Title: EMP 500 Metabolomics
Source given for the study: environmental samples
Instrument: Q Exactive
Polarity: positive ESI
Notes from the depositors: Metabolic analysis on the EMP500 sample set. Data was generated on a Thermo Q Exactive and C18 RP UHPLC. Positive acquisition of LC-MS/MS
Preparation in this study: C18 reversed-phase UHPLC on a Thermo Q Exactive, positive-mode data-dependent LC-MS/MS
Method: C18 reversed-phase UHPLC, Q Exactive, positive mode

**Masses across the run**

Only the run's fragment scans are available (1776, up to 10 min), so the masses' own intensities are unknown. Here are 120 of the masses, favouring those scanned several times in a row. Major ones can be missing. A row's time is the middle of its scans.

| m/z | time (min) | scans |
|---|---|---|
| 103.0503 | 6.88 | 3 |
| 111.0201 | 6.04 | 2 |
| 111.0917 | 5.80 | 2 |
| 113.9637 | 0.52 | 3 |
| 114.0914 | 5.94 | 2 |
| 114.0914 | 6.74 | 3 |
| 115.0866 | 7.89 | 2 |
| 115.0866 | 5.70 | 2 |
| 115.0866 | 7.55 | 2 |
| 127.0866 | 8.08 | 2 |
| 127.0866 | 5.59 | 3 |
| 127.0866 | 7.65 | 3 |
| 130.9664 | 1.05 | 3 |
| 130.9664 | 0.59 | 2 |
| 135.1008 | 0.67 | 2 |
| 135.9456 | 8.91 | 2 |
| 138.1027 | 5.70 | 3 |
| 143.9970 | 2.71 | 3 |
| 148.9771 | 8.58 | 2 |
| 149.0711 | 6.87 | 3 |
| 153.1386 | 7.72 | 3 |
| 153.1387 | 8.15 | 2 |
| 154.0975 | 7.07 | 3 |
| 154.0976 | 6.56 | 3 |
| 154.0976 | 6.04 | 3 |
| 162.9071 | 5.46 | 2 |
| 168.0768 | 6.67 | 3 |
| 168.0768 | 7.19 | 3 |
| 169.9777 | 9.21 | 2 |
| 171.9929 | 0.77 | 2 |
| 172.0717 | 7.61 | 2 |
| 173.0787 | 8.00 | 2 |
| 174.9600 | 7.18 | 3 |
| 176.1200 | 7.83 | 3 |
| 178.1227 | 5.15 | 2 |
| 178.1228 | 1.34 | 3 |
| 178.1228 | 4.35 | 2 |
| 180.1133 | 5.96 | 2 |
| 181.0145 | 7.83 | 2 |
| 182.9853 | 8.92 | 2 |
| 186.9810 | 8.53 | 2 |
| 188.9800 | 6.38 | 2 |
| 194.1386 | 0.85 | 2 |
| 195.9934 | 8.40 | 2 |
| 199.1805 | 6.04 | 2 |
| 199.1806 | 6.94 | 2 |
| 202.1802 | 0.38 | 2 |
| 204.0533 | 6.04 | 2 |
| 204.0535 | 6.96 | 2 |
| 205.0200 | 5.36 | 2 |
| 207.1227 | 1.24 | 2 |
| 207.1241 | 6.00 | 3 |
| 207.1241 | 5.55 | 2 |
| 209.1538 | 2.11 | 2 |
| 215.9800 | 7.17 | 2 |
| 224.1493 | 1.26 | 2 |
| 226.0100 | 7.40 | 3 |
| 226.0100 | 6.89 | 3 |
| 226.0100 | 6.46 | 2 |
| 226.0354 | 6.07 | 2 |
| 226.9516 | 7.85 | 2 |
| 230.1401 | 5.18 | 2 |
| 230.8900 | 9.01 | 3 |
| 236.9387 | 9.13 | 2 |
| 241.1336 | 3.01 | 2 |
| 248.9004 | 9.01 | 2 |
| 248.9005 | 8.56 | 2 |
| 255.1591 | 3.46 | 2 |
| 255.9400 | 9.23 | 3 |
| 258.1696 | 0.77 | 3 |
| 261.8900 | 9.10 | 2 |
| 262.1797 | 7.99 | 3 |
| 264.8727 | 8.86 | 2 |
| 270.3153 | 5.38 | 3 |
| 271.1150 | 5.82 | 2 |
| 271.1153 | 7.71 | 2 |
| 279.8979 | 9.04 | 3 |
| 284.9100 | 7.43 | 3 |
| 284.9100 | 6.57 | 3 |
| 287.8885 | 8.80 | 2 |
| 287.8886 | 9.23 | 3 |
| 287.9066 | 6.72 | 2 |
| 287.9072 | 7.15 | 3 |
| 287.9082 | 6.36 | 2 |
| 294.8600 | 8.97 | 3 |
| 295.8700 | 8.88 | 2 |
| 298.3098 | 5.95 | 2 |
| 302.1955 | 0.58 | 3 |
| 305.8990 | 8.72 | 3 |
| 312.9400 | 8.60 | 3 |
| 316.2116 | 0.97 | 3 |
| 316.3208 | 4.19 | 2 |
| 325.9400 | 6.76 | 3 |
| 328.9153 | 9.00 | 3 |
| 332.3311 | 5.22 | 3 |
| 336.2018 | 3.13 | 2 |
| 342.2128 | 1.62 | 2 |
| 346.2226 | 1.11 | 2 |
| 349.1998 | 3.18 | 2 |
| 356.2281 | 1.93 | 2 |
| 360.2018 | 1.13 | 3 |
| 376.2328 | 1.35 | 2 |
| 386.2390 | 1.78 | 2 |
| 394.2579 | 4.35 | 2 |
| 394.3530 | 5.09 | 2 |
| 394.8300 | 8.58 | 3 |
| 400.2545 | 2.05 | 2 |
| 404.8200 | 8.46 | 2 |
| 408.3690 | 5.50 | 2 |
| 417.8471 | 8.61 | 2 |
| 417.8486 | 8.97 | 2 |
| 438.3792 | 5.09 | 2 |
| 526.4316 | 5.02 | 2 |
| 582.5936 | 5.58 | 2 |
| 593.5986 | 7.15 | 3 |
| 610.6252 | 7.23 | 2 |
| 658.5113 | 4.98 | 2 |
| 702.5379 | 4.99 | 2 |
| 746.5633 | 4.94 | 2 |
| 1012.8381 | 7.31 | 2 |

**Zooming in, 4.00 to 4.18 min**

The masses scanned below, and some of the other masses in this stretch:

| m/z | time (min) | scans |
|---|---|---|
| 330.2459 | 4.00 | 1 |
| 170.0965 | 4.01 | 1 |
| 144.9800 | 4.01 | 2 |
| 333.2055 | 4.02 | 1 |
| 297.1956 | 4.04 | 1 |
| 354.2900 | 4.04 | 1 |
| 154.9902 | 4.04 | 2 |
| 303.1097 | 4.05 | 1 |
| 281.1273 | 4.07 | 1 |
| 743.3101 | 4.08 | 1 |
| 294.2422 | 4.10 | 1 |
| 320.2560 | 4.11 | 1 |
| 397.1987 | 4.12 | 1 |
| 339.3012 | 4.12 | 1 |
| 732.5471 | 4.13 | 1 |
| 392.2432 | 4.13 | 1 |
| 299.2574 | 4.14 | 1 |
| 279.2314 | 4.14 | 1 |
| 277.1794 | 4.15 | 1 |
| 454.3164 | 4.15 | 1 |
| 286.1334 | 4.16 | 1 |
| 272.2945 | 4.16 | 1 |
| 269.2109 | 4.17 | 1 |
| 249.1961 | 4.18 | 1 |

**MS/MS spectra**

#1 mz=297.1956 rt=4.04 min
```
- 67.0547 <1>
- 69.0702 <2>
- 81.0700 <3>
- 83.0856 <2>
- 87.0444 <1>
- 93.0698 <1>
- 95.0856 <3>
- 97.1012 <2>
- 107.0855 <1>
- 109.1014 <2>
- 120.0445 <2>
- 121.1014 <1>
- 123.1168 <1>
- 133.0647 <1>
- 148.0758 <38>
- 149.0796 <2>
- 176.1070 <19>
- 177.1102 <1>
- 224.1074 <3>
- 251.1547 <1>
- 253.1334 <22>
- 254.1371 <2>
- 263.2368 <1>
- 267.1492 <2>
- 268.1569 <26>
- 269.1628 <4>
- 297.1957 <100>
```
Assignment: Likely formula C19H24N2O ([M+H]+, ion C19H25N2O+). Estimated probability 0.99. Likely class: Benzene and substituted derivatives.
Peaks:
  m/z 69.0702 C5H9+
  m/z 81.0700 C6H9+
  m/z 83.0856 C6H11+
  m/z 95.0856 C7H11+
  m/z 97.1012 C7H13+
  m/z 109.1014 C8H13+
  m/z 120.0445 C7H6NO+
  m/z 148.0758 C9H10NO+
  m/z 176.1070 C11H14NO+
  m/z 224.1074 C15H14NO+
  m/z 253.1334 C16H17N2O+
  m/z 267.1492 C17H19N2O+
  m/z 268.1569 C17H20N2O+•
  m/z 297.1957 C19H25N2O+ precursor

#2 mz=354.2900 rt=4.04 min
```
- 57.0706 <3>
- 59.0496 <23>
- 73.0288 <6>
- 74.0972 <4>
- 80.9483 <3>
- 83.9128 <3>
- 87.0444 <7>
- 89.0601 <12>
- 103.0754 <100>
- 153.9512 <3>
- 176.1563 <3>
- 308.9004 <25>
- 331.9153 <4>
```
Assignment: Fragments with one fitting formula: 103.0754 C5H11O2+, 89.0601 C4H9O2+, 87.0444 C4H7O2+, 73.0288 C3H5O2+, 59.0496 C3H7O+.

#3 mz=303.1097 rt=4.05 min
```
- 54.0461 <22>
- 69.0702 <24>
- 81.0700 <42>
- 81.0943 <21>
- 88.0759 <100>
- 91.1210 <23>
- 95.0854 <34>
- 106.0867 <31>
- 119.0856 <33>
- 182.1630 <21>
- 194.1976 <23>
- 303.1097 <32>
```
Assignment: Candidate ion formulas, none certain: C14H15N4O4+ 0.13. Fragments with one fitting formula: 119.0856 C9H11+, 106.0867 C4H12NO2+, 95.0854 C7H11+, 88.0759 C4H10NO+, 81.0700 C6H9+, 69.0702 C5H9+.

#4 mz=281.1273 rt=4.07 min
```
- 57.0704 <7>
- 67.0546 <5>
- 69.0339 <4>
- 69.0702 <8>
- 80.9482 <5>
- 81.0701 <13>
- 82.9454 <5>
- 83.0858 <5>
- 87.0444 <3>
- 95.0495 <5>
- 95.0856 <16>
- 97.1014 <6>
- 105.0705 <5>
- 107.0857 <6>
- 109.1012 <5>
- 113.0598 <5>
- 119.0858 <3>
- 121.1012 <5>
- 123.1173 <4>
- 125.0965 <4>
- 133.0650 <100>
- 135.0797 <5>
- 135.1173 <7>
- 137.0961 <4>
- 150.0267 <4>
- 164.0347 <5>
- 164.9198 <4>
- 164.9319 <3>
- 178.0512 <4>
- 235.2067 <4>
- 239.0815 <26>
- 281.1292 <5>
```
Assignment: Losses from the precursor: C3H6 to 239.0815. Fragments with one fitting formula: 135.1173 C10H15+, 107.0857 C8H11+, 105.0705 C8H9+, 97.1014 C7H13+, 95.0856 C7H11+, 83.0858 C6H11+, 81.0701 C6H9+, 69.0702 C5H9+, 67.0546 C5H7+, 57.0704 C4H9+.

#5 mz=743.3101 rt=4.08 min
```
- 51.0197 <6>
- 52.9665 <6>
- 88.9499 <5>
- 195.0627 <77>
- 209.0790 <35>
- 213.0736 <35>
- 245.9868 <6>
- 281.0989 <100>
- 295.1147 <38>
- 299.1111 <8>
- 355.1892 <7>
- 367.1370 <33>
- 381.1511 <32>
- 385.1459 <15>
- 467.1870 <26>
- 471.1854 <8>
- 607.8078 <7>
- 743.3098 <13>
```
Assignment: Likely formula C33H52O17 ([M+Na]+, ion C33H52NaO17+). Estimated probability 0.97. Likely class: Carboxylic acids and derivatives.
Candidates for C33H52O17 [M+Na]+, with the chance of each:
  COC(=O)CC(C)OC(=O)CC(C)OC(=O)CC(C)OC(=O)CC(C)OC(=O)CC(C)OC(=O)CC(C)OC(=O)CC(C)OC(=O)CC(C)O (in silico): 16%
  not listed: 84%
Peaks:
  m/z 195.0627 C8H12NaO4+
  m/z 209.0790 C9H14NaO4+
  m/z 213.0736 C8H14NaO5+
  m/z 281.0989 C12H18NaO6+
  m/z 295.1147 C13H20NaO6+
  m/z 299.1111 C12H20NaO7+
  m/z 355.1892 C20H28NaO4+
  m/z 367.1370 C16H24NaO8+
  m/z 381.1511 C17H26NaO8+
  m/z 743.3098 C33H52NaO17+ precursor

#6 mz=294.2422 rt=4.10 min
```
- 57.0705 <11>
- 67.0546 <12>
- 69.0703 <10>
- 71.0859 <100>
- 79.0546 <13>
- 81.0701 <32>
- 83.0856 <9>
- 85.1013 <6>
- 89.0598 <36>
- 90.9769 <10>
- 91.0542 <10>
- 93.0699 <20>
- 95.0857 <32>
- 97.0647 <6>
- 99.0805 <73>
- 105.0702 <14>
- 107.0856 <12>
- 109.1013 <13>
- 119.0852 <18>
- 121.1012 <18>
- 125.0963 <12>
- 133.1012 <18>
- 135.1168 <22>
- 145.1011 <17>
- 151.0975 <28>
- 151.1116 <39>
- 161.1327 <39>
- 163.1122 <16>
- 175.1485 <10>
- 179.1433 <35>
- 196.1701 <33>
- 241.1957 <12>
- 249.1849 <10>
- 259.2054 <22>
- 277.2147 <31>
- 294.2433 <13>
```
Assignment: A weak lead: FA 18:3;O amide, C18H31NO2, [M+H]+. Estimated probability 0.51.
Peaks:
  m/z 57.0705 C4H9+
  m/z 67.0546 C5H7+
  m/z 69.0703 C5H9+
  m/z 71.0859 C5H11+
  m/z 79.0546 C6H7+
  m/z 81.0701 C6H9+
  m/z 83.0856 C6H11+
  m/z 85.1013 C6H13+
  m/z 91.0542 C7H7+
  m/z 93.0699 C7H9+
  m/z 95.0857 C7H11+
  m/z 97.0647 C6H9O+
  m/z 99.0805 C6H11O+
  m/z 105.0702 C8H9+
  m/z 107.0856 C8H11+
  m/z 109.1013 C8H13+
  m/z 119.0852 C9H11+
  m/z 121.1012 C9H13+
  m/z 125.0963 C8H13O+
  m/z 133.1012 C10H13+
  m/z 135.1168 C10H15+
  m/z 145.1011 C11H13+
  m/z 151.1116 C10H15O+
  m/z 161.1327 C12H17+
  m/z 163.1122 C11H15O+
  m/z 175.1485 C13H19+
  m/z 179.1433 C12H19O+
  m/z 196.1701 C12H22NO+
  m/z 241.1957 C18H25+
  m/z 249.1849 C16H25O2+
  m/z 259.2054 C18H27O+
  m/z 294.2433 C18H32NO2+ precursor

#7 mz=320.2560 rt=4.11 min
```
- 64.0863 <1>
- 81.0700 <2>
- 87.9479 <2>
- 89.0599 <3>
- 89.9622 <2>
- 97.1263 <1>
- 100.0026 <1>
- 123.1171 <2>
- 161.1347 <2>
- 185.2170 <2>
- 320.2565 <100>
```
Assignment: Tentative composition C18H35NNaO2+. Another ion of the same compound would help confirm this.

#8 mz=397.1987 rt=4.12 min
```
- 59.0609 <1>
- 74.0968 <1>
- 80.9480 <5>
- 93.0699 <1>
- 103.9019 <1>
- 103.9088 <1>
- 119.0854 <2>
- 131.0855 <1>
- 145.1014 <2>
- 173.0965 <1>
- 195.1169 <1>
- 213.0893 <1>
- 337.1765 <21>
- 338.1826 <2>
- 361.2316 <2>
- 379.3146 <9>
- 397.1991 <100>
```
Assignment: Likely formula C22H30O5 ([M+Na]+, ion C22H30NaO5+).

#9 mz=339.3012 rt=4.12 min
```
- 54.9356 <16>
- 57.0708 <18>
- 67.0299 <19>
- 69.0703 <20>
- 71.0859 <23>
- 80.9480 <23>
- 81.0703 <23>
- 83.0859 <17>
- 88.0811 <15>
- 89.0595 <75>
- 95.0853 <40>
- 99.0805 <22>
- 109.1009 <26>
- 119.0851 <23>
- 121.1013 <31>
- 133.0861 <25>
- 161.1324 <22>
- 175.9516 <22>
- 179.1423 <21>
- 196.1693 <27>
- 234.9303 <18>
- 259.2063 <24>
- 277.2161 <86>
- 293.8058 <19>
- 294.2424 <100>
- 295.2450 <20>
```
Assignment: Tentative composition C20H39N2O2+. This spectrum alone may not be enough to confirm it. Estimated probability 0.55.
Peaks:
  m/z 57.0708 C4H9+
  m/z 67.0299 C3H3N2+
  m/z 69.0703 C5H9+
  m/z 71.0859 C5H11+
  m/z 81.0703 C6H9+
  m/z 83.0859 C6H11+
  m/z 95.0853 C7H11+
  m/z 99.0805 C6H11O+
  m/z 109.1009 C8H13+
  m/z 119.0851 C9H11+
  m/z 121.1013 C9H13+
  m/z 161.1324 C12H17+
  m/z 179.1423 C12H19O+
  m/z 196.1693 C12H22NO+
  m/z 294.2424 C18H32NO2+

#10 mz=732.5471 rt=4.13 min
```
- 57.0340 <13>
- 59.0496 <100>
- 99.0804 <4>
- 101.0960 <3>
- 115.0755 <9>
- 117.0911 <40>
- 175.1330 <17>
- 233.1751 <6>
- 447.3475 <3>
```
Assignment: C36H74O13, seen as [M+NH4]+; assigned to PPG (12), CC(O)COC(C)COC(C)COC(C)COC(C)COC(C)COC(C)COC(C)COC(C)COC(C)COC(C)COC(C)CO. Estimated probability 0.95. Likely class: Organooxygen compounds.
Candidates for C36H74O13 [M+NH4]+, with the chance of each:
  PPG (12), CC(O)COC(C)COC(C)COC(C)COC(C)COC(C)COC(C)COC(C)COC(C)COC(C)COC(C)COC(C)CO: 95%
  not listed: 5%
Peaks:
  m/z 57.0340 C3H5O+
  m/z 59.0496 C3H7O+
  m/z 115.0755 C6H11O2+
  m/z 117.0911 C6H13O2+
  m/z 175.1330 C9H19O3+
  m/z 233.1751 C12H25O4+

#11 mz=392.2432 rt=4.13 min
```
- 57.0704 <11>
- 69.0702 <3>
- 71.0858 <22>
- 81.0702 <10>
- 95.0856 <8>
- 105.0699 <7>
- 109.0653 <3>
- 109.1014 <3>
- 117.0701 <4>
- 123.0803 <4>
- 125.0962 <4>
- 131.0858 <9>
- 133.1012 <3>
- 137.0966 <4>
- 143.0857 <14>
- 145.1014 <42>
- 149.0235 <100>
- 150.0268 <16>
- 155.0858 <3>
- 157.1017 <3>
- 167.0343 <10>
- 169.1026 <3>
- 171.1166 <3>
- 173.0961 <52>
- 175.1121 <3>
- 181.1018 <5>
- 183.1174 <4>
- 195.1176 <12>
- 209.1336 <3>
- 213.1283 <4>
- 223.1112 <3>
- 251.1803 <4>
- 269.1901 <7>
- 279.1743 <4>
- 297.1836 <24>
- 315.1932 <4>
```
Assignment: Appears at about the same time as scan 8, and the two masses fit one molecule, C22H30O5, as [M+Na]+ there and [M+NH4]+ here. That would make the ion C22H34NO5+.
Peaks:
  m/z 57.0704 C4H9+
  m/z 71.0858 C5H11+
  m/z 81.0702 C6H9+
  m/z 95.0856 C7H11+
  m/z 105.0699 C8H9+
  m/z 123.0803 C8H11O+
  m/z 131.0858 C10H11+
  m/z 143.0857 C11H11+
  m/z 145.1014 C11H13+
  m/z 149.0235 C8H5O3+
  m/z 167.0343 C8H7O4+
  m/z 173.0961 C12H13O+
  m/z 181.1018 C14H13+
  m/z 195.1176 C15H15+
  m/z 213.1283 C15H17O+
  m/z 251.1803 C19H23+
  m/z 269.1901 C19H25O+
  m/z 279.1743 C20H23O+

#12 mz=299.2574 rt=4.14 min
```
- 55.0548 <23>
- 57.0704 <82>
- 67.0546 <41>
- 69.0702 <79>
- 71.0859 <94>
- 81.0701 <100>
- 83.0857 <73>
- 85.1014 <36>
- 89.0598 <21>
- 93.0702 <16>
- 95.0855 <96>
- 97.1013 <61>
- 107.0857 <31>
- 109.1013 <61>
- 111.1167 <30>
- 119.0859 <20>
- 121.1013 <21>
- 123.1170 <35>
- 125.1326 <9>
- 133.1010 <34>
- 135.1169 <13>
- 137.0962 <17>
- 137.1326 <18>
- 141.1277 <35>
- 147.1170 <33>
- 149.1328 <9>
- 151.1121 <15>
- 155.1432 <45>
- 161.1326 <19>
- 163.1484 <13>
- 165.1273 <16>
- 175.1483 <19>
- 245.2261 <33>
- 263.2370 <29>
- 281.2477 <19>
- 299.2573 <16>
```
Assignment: Likely formula C18H34O3 ([M+H]+, ion C18H35O3+). Estimated probability 0.84. Likely class: Fatty Acyls.
Peaks:
  m/z 55.0548 C4H7+
  m/z 57.0704 C4H9+
  m/z 67.0546 C5H7+
  m/z 69.0702 C5H9+
  m/z 71.0859 C5H11+
  m/z 81.0701 C6H9+
  m/z 83.0857 C6H11+
  m/z 85.1014 C6H13+
  m/z 93.0702 C7H9+
  m/z 95.0855 C7H11+
  m/z 97.1013 C7H13+
  m/z 107.0857 C8H11+
  m/z 109.1013 C8H13+
  m/z 111.1167 C8H15+
  m/z 119.0859 C9H11+
  m/z 121.1013 C9H13+
  m/z 123.1170 C9H15+
  m/z 125.1326 C9H17+
  m/z 133.1010 C10H13+
  m/z 135.1169 C10H15+
  m/z 137.0962 C9H13O+
  m/z 137.1326 C10H17+
  m/z 141.1277 C9H17O+
  m/z 147.1170 C11H15+
  m/z 149.1328 C11H17+
  m/z 151.1121 C10H15O+
  m/z 155.1432 C10H19O+
  m/z 161.1326 C12H17+
  m/z 163.1484 C12H19+
  m/z 245.2261 C18H29+
  m/z 263.2370 C18H31O+
  m/z 281.2477 C18H33O2+
  m/z 299.2573 C18H35O3+ precursor

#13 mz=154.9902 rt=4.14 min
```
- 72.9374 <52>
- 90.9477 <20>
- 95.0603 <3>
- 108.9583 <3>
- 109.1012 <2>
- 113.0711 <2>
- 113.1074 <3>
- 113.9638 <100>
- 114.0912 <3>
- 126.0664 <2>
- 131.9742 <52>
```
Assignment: Reads as inorganic or metal-containing ion. Estimated probability 0.80.

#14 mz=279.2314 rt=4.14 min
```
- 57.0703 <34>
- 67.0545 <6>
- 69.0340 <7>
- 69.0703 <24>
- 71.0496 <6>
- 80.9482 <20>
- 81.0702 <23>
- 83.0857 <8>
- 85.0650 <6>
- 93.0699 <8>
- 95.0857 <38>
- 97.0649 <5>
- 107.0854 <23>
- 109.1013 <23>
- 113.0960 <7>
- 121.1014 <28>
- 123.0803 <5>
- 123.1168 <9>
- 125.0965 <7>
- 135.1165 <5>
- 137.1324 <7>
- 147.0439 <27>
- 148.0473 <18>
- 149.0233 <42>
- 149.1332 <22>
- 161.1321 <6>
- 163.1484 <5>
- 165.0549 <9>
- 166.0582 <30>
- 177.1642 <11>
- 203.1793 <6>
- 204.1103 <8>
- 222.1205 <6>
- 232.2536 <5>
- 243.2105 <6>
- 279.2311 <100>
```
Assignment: Tentative composition C18H31O2+. Estimated probability 0.83.
Peaks:
  m/z 57.0703 C4H9+
  m/z 67.0545 C5H7+
  m/z 69.0340 C4H5O+
  m/z 69.0703 C5H9+
  m/z 71.0496 C4H7O+
  m/z 81.0702 C6H9+
  m/z 83.0857 C6H11+
  m/z 85.0650 C5H9O+
  m/z 93.0699 C7H9+
  m/z 95.0857 C7H11+
  m/z 97.0649 C6H9O+
  m/z 107.0854 C8H11+
  m/z 109.1013 C8H13+
  m/z 113.0960 C7H13O+
  m/z 121.1014 C9H13+
  m/z 123.0803 C8H11O+
  m/z 123.1168 C9H15+
  m/z 125.0965 C8H13O+
  m/z 135.1165 C10H15+
  m/z 137.1324 C10H17+
  m/z 149.1332 C11H17+
  m/z 161.1321 C12H17+
  m/z 163.1484 C12H19+
  m/z 177.1642 C13H21+
  m/z 203.1793 C15H23+
  m/z 243.2105 C18H27+
  m/z 279.2311 C18H31O2+ precursor

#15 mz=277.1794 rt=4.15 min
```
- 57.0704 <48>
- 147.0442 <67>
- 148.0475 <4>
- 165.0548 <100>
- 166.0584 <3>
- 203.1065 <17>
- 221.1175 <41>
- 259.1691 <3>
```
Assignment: Composition C17H25O3+; not identified further. Estimated probability 1.00. Likely class: Cinnamic acids and derivatives.
Peaks:
  m/z 57.0704 C4H9+
  m/z 147.0442 C9H7O2+
  m/z 165.0548 C9H9O3+
  m/z 203.1065 C13H15O2+
  m/z 221.1175 C13H17O3+

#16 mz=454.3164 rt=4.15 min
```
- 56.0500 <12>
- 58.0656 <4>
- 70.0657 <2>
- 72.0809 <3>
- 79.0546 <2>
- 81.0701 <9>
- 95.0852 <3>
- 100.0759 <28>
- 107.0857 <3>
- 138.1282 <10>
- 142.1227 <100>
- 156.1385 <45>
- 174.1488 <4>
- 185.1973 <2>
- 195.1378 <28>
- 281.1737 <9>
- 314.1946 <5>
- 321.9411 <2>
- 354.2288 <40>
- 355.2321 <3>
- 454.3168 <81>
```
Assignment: Likely formula C25H43NO6 ([M+H]+, ion C25H44NO6+). Estimated probability 0.76.
Peaks:
  m/z 56.0500 C3H6N+
  m/z 58.0656 C3H8N+
  m/z 81.0701 C6H9+
  m/z 100.0759 C5H10NO+
  m/z 138.1282 C9H16N+
  m/z 142.1227 C8H16NO+
  m/z 156.1385 C9H18NO+
  m/z 195.1378 C12H19O2+
  m/z 354.2288 C19H32NO5+
  m/z 454.3168 C25H44NO6+ precursor

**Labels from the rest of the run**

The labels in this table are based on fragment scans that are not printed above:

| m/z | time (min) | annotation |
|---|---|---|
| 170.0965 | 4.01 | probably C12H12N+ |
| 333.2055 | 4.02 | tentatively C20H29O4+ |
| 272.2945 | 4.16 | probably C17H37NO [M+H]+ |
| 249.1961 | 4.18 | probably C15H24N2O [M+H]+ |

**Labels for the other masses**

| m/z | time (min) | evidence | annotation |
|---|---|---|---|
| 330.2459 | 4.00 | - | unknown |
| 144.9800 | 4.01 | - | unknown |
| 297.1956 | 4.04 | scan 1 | probably C19H24N2O [M+H]+ |
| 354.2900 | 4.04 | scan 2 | unknown |
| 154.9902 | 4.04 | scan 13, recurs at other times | probably an inorganic or metal-containing ion (perhaps background, or a peak's tail) |
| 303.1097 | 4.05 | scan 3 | unknown |
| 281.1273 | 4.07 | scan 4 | unknown |
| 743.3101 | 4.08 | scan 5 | probably C33H52O17 [M+Na]+ |
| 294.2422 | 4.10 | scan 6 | tentatively FA 18:3;O amide, C18H31NO2 [M+H]+ |
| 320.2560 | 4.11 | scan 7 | tentatively C18H35NNaO2+ |
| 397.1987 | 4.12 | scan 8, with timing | probably [M+Na]+ of the molecule that gives 392.2432 (C22H30O5) |
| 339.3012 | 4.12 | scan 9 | tentatively C20H39N2O2+ |
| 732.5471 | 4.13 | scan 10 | PPG (12), C36H74O13 [M+NH4]+, usually a lab contaminant |
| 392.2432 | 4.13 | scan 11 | probably C22H30O5 [M+NH4]+ |
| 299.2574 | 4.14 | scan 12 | probably C18H34O3 [M+H]+ |
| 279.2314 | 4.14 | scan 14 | tentatively C18H31O2+ |
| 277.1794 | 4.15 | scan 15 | C17H25O3+ |
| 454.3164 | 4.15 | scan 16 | probably C25H43NO6 [M+H]+ |
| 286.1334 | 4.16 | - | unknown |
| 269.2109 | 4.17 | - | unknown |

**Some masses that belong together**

- At 4.13 min, 2 masses probably come from one molecule, C22H30O5: 392.2432 [M+NH4]+ and 397.1987 [M+Na]+.